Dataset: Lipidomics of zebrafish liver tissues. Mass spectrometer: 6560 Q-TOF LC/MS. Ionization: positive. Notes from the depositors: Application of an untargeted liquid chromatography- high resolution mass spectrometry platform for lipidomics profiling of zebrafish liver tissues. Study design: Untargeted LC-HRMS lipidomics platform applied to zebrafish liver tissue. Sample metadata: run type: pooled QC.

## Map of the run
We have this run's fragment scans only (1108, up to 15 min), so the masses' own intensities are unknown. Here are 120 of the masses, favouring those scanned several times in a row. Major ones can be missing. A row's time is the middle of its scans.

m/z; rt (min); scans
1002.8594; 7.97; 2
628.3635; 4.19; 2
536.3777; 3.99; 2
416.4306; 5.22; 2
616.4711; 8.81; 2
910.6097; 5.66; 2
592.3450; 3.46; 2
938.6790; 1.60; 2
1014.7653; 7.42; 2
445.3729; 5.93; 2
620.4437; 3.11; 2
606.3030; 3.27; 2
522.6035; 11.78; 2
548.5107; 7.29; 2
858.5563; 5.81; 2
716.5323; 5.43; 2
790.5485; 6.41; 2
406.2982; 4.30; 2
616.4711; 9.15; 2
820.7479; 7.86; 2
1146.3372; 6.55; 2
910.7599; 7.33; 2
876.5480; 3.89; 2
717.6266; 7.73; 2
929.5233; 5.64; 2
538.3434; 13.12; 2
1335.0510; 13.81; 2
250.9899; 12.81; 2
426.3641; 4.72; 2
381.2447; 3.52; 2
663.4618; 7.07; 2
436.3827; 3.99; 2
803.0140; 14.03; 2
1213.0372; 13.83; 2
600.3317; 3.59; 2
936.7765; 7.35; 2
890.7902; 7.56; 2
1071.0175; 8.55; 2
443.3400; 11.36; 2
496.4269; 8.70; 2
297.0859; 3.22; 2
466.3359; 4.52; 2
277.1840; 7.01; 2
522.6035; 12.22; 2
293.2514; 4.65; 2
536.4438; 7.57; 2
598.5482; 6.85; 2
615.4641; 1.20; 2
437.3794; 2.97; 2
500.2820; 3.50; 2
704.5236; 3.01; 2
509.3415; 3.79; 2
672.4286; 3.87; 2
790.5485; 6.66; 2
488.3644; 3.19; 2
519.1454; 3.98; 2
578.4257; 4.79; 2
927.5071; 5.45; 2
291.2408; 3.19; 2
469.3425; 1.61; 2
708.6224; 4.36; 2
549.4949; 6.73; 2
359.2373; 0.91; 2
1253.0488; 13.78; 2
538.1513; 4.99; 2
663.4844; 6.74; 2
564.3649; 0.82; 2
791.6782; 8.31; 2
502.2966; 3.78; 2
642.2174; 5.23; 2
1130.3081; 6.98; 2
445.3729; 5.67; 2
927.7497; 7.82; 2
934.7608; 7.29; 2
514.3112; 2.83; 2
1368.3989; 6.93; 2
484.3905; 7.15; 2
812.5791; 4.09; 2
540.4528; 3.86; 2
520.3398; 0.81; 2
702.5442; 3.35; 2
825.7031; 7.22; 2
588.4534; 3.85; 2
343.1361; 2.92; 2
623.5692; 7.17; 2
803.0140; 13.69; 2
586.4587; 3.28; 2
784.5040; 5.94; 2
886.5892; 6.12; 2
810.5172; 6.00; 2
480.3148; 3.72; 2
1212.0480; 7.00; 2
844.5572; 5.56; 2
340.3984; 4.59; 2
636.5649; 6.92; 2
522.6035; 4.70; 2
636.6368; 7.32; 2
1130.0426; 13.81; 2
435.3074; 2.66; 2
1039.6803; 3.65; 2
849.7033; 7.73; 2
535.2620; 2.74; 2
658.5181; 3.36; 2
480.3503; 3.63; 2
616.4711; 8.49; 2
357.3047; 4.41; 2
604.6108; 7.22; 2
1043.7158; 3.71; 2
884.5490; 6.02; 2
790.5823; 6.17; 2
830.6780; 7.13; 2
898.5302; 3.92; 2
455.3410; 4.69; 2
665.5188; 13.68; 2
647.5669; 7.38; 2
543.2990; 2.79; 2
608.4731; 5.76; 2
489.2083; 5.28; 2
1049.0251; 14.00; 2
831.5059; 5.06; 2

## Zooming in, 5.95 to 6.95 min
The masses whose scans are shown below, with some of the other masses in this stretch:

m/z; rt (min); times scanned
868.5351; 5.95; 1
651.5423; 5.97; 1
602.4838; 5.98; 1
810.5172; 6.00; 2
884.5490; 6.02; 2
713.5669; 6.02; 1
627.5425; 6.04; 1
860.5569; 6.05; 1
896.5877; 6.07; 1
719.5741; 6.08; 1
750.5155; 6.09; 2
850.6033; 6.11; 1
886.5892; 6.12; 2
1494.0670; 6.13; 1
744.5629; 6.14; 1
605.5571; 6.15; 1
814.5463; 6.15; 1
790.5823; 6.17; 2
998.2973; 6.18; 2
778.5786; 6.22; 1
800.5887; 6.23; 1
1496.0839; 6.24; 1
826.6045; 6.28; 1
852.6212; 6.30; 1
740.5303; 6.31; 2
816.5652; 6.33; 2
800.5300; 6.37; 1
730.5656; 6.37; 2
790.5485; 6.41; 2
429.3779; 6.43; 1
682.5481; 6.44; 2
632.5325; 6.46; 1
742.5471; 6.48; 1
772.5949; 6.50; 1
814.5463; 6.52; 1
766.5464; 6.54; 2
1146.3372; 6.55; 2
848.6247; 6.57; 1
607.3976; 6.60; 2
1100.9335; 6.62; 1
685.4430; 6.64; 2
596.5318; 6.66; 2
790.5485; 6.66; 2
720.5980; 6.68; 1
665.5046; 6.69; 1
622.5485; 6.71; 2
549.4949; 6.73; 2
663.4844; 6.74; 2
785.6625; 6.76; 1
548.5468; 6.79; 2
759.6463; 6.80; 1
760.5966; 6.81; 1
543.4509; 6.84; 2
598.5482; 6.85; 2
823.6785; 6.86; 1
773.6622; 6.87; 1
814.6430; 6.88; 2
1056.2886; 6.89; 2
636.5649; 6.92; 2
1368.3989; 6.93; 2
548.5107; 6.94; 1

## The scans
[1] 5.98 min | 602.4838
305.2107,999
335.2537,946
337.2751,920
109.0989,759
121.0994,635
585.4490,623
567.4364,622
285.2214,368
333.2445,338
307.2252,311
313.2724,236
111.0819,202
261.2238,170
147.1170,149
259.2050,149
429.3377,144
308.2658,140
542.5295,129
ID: Level 3: DG 34:6 | C37H60O5 | [M+NH4]+.
Peaks:
  147.1170 C11H15+
  259.2050 C18H27O+
  285.2214 C20H29O+
  305.2107 C19H29O3+
  307.2252 C19H31O3+
  313.2724 C19H37O3+
  337.2751 C21H37O3+
  429.3377 C28H45O3+
  567.4364 C37H59O4+ (loss of H2O + NH3)
  585.4490 C37H61O5+ (loss of NH3)

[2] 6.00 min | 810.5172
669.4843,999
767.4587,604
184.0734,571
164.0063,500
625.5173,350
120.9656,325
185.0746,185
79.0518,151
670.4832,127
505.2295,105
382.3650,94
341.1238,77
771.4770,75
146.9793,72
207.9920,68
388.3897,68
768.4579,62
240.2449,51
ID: Likely formula C45H74NO8P ([M+Na]+, ion C45H74NNaO8P+). Class: Glycerophospholipids.
Peaks:
  382.3650 C24H48NO2+
  388.3897 C25H51NNa+
  505.2295 C25H39NaO7P+
  669.4843 C43H66NaO4+
  767.4587 C43H69NaO8P+ (loss of C2H5N)
  768.4579 C42H68NNaO8P+ (loss of C3H6)

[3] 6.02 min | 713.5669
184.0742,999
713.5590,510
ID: Likely formula C40H77N2O6P ([M+H]+, ion C40H78N2O6P+).

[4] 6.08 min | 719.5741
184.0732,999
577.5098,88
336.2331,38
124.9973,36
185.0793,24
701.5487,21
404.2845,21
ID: Likely formula C39H79N2O7P ([M+H]+, ion C39H80N2O7P+).
Peaks:
  184.0732 C5H15NO4P+

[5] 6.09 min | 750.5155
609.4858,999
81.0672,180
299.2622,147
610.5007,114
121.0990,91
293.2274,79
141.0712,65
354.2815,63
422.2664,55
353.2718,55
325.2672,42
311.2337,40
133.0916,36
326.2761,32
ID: Lipid: PE 37:6 (C42H72NO8P, [M+H]+).
Peaks:
  293.2274 C22H29+
  299.2622 C21H33N+•
  422.2664 C20H41NO6P+

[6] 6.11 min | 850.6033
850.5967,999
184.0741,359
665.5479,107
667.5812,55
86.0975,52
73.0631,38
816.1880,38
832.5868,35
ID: A weak lead: PC 40:6;O, C48H84NO9P, [M+H]+.
Peaks:
  184.0741 C5H15NO4P+
  832.5868 C48H83NO8P+ (loss of H2O)
  850.5967 C48H85NO9P+ precursor

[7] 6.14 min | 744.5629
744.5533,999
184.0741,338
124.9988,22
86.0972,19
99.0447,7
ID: Likely formula C41H78NO8P ([M+H]+, ion C41H79NO8P+). Class: Glycerophospholipids.
Peaks:
  86.0972 C5H12N+
  124.9988 C2H6O4P+
  184.0741 C5H15NO4P+
  744.5533 C41H79NO8P+ precursor

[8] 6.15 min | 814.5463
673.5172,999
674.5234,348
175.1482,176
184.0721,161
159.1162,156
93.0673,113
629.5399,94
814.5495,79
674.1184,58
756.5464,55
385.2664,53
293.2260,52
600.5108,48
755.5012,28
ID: [M+H]+ of PE 42:9, C47H76NO8P (rule-based lipid annotation). Sum composition; the individual chains are not resolved.
Peaks:
  159.1162 C12H15+
  175.1482 C13H19+
  293.2260 C22H29+
  673.5172 C45H69O4+

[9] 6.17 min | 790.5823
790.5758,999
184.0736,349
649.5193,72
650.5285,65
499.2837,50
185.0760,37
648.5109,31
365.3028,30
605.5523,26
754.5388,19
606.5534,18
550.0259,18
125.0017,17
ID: Lipid: PC O-38:7 (C46H80NO7P, [M+H]+). Only the total of carbons and double bonds is known.
Peaks:
  184.0736 C5H15NO4P+
  365.3028 C23H41O3+
  499.2837 C26H44O7P+
  648.5109 C39H71NO4P+
  650.5285 C39H73NO4P+
  790.5758 C46H81NO7P+ precursor

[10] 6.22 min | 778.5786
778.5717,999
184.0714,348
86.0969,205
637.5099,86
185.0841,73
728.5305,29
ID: Best ion formula, uncertain: C45H81NO7P+. Class: Glycerophospholipids.
Peaks:
  86.0969 C5H12N+
  185.0841 C12H11NO+•
  778.5717 C45H81NO7P+ precursor

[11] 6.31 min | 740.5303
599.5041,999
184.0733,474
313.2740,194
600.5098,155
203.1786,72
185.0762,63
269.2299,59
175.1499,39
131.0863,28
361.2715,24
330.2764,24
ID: Ion formula C41H75NO8P+; adduct and structure open. Class: Glycerophospholipids.
Peaks:
  184.0733 C5H15NO4P+
  203.1786 C15H23+
  313.2740 C19H37O3+
  599.5041 C39H67O4+

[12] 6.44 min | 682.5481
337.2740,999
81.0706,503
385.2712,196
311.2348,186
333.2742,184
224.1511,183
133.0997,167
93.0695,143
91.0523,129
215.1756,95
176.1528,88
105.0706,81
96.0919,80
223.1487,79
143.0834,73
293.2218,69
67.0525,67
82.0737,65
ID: Likely formula C43H68O5 ([M+NH4]+, ion C43H72NO5+). Class: Glycerolipids.
Peaks:
  81.0706 C6H9+
  93.0695 C7H9+
  105.0706 C8H9+
  223.1487 C17H19+
  311.2348 C22H31O+
  337.2740 C21H37O3+
  385.2712 C25H37O3+

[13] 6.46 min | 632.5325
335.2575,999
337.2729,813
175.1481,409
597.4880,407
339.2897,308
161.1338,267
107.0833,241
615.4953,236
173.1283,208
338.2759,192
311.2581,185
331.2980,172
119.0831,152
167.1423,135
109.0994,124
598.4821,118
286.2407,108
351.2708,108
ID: The fragments point to diacylglycerol: DG 18:2_18:3, C39H66O5, [M+NH4]+.
Peaks:
  167.1423 C11H19O+
  175.1481 C13H19+
  311.2581 C19H35O3+
  331.2980 C23H39O+
  335.2575 C21H35O3+
  337.2729 C21H37O3+
  339.2897 C21H39O3+
  597.4880 C39H65O4+ (loss of H2O + NH3)
  598.4821 C38H64NO4+
  615.4953 C39H67O5+ (loss of NH3)

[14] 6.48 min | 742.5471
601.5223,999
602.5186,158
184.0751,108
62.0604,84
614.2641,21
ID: Ion formula C41H77NO8P+; adduct and structure open. Class: Glycerophospholipids.
Peaks:
  62.0604 C2H8NO+
  184.0751 C12H10NO+
  601.5223 C39H69O4+

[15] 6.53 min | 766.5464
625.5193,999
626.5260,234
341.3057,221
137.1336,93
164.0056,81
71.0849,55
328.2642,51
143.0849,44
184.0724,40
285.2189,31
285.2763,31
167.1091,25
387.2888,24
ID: Fragments are those of a phosphatidylethanolamine. Mass fits PE 38:5, C43H76NO8P, as [M+H]+.
Peaks:
  71.0849 C5H11+
  143.0849 C11H11+
  328.2642 C22H34NO+
  341.3057 C21H41O3+
  625.5193 C41H69O4+
  626.5260 C37H73NO4P+

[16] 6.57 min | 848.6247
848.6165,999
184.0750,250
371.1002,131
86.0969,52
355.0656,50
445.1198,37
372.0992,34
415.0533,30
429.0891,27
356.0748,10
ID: Best ion formula, uncertain: C49H87NO8P+.
Peaks:
  86.0969 C5H12N+
  184.0750 C12H10NO+
  848.6165 C49H87NO8P+ precursor

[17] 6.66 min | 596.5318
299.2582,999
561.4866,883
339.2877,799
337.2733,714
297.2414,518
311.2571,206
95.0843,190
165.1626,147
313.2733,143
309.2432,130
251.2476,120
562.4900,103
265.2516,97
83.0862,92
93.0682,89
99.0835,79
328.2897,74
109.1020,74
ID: [M+NH4]+ of DG 33:2, C36H66O5 (rule-based lipid annotation). Only the total of carbons and double bonds is known.
Peaks:
  83.0862 C6H11+
  95.0843 C7H11+
  109.1020 C8H13+
  165.1626 C12H21+
  265.2516 C18H33O+
  297.2414 C18H33O3+
  299.2582 C18H35O3+
  309.2432 C19H33O3+
  311.2571 C19H35O3+
  313.2733 C19H37O3+
  337.2733 C21H37O3+
  339.2877 C21H39O3+
  561.4866 C36H65O4+ (loss of H2O + NH3)

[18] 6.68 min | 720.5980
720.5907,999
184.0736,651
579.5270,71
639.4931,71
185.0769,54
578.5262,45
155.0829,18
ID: [M+H]+ of PC O-32:0, C40H82NO7P (rule-based lipid annotation).
Peaks:
  184.0736 C5H15NO4P+
  578.5262 C33H73NO4P+
  720.5907 C40H83NO7P+ precursor

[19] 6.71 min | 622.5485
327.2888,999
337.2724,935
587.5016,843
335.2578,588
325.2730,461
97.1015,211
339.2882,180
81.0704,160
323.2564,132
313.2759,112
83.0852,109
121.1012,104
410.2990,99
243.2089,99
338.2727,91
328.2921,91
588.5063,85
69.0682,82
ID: Lipid: DG 35:3 (C38H68O5, [M+NH4]+).
Peaks:
  81.0704 C6H9+
  83.0852 C6H11+
  97.1015 C7H13+
  121.1012 C9H13+
  243.2089 C18H27+
  313.2759 C22H35N+•
  323.2564 C20H35O3+
  325.2730 C20H37O3+
  327.2888 C20H39O3+
  335.2578 C21H35O3+
  337.2724 C21H37O3+
  339.2882 C21H39O3+
  587.5016 C38H67O4+ (loss of H2O + NH3)

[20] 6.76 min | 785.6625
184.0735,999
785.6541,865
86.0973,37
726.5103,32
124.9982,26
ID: sphingomyelin; SM 40:2;O2; C45H89N2O6P; [M+H]+.
Peaks:
  184.0735 C5H15NO4P+
  785.6541 C45H90N2O6P+ precursor

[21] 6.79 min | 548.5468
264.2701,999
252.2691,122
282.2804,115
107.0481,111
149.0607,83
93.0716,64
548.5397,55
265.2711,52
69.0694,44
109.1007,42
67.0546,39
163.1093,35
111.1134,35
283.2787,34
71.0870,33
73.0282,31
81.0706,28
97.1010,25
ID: [M+H-H2O]+ of Cer 18:1;O2/18:0, C36H71NO3 (rule-based lipid annotation).
Peaks:
  69.0694 C5H9+
  107.0481 C7H7O+
  109.1007 C8H13+
  252.2691 C17H34N+
  282.2804 C18H36NO+
  548.5397 C36H70NO2+ precursor

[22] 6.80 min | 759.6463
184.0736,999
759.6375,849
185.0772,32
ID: SM 38:1;O2, C43H87N2O6P, [M+H]+; sphingomyelin by its class-specific fragments.
Peaks:
  184.0736 C5H15NO4P+
  759.6375 C43H88N2O6P+ precursor

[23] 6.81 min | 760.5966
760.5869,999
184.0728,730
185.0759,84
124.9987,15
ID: Likely formula C42H82NO8P ([M+H]+, ion C42H83NO8P+). Class: Glycerophospholipids.
Peaks:
  184.0728 C5H15NO4P+
  760.5869 C42H83NO8P+ precursor

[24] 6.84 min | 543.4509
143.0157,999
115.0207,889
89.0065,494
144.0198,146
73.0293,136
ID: [M+H]+ of C32H62O4S; a weak lead is dodecyl 3-(3-oxo-3-tetradecoxypropyl)sulfanylpropanoate, CCCCCCCCCCCCCCOC(=O)CCSCCC(=O)OCCCCCCCCCCCC or something close to it. Class: Carboxylic acids and derivatives. A better scan would help confirm this.
Peaks:
  73.0293 C3H5O2+
  89.0065 C3H5OS+
  115.0207 C5H7OS+
  143.0157 C6H7O2S+

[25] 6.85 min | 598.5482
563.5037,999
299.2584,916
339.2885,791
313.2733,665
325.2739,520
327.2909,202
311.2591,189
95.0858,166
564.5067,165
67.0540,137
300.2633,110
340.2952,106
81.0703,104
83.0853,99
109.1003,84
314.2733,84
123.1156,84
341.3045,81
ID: Fragments are those of a diacylglycerol. Mass fits DG 33:1, C36H68O5, as [M+NH4]+. Sum composition; the individual chains are not resolved.
Peaks:
  67.0540 C5H7+
  81.0703 C6H9+
  83.0853 C6H11+
  95.0858 C7H11+
  109.1003 C8H13+
  299.2584 C18H35O3+
  311.2591 C19H35O3+
  313.2733 C19H37O3+
  325.2739 C20H37O3+
  327.2909 C20H39O3+
  339.2885 C21H39O3+
  341.3045 C21H41O3+
  563.5037 C36H67O4+ (loss of H2O + NH3)

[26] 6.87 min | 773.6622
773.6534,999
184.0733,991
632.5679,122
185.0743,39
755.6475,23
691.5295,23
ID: Lipid: SM 39:1;O2 (C44H89N2O6P, [M+H]+).
Peaks:
  184.0733 C5H15NO4P+
  773.6534 C44H90N2O6P+ precursor

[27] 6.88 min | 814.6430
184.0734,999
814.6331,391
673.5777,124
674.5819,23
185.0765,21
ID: Fragments are those of a phosphatidylcholine. Mass fits PC 38:2, C46H88NO8P, as [M+H]+.
Peaks:
  184.0734 C5H15NO4P+
  673.5777 C43H77O5+
  814.6331 C46H89NO8P+ precursor

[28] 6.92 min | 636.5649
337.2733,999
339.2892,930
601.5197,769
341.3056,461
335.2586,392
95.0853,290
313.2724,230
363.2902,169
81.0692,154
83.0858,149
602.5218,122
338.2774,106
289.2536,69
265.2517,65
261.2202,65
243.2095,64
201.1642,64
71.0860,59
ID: Lipid: DG 36:3 (C39H70O5, [M+NH4]+).
Peaks:
  71.0860 C5H11+
  81.0692 C6H9+
  83.0858 C6H11+
  95.0853 C7H11+
  201.1642 C15H21+
  243.2095 C18H27+
  261.2202 C18H29O+
  265.2517 C18H33O+
  289.2536 C20H33O+
  313.2724 C19H37O3+
  335.2586 C21H35O3+
  337.2733 C21H37O3+
  339.2892 C21H39O3+
  341.3056 C21H41O3+
  363.2902 C23H39O3+
  601.5197 C39H69O4+ (loss of H2O + NH3)

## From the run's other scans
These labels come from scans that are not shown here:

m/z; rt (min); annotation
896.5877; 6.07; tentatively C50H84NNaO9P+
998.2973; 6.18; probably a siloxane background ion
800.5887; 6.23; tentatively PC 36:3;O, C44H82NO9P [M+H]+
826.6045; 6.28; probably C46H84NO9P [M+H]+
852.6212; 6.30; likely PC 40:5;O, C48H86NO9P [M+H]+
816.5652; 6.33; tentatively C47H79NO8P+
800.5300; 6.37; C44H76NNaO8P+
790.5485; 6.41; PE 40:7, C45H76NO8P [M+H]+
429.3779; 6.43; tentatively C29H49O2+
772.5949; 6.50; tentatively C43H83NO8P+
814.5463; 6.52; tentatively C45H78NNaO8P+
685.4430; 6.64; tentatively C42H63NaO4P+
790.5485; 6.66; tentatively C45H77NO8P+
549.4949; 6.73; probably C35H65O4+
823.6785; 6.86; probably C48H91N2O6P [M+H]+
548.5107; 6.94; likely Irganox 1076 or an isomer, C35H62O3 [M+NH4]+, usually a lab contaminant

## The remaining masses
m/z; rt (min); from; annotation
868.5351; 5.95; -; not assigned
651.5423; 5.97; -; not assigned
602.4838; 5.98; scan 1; DG 34:6, C37H60O5 [M+NH4]+
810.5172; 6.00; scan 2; probably C45H74NO8P [M+Na]+
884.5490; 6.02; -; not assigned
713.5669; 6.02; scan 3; probably C40H77N2O6P [M+H]+
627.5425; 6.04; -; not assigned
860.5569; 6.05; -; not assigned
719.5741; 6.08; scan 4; probably C39H79N2O7P [M+H]+
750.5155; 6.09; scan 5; PE 37:6, C42H72NO8P [M+H]+
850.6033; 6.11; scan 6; tentatively PC 40:6;O, C48H84NO9P [M+H]+
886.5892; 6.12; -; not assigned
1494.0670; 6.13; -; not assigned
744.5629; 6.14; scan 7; probably C41H78NO8P [M+H]+
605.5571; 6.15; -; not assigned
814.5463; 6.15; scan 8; PE 42:9, C47H76NO8P [M+H]+
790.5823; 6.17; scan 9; PC O-38:7, C46H80NO7P [M+H]+
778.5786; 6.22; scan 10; tentatively C45H81NO7P+
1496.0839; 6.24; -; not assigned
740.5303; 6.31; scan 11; C41H75NO8P+
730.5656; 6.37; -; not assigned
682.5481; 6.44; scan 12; probably C43H68O5 [M+NH4]+
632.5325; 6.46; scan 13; DG 18:2_18:3, C39H66O5 [M+NH4]+
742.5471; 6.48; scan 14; C41H77NO8P+
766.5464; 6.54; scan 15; PE 38:5, C43H76NO8P [M+H]+
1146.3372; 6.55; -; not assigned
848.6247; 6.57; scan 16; tentatively C49H87NO8P+
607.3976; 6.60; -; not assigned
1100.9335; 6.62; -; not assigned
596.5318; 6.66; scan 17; DG 33:2, C36H66O5 [M+NH4]+
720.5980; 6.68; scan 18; PC O-32:0, C40H82NO7P [M+H]+
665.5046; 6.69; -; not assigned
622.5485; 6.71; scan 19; DG 35:3, C38H68O5 [M+NH4]+
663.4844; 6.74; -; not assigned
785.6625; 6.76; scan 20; SM 40:2;O2, C45H89N2O6P [M+H]+
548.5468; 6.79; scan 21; Cer 18:1;O2/18:0, C36H71NO3 [M+H-H2O]+
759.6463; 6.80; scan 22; SM 38:1;O2, C43H87N2O6P [M+H]+
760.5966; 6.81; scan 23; probably C42H82NO8P [M+H]+
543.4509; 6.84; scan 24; tentatively dodecyl 3-(3-oxo-3-tetradecoxypropyl)sulfanylpropanoate or an isomer, C32H62O4S [M+H]+, usually a lab contaminant
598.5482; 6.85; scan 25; DG 33:1, C36H68O5 [M+NH4]+
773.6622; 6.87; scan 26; SM 39:1;O2, C44H89N2O6P [M+H]+
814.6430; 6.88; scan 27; PC 38:2, C46H88NO8P [M+H]+
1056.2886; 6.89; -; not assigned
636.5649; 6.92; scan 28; DG 36:3, C39H70O5 [M+NH4]+
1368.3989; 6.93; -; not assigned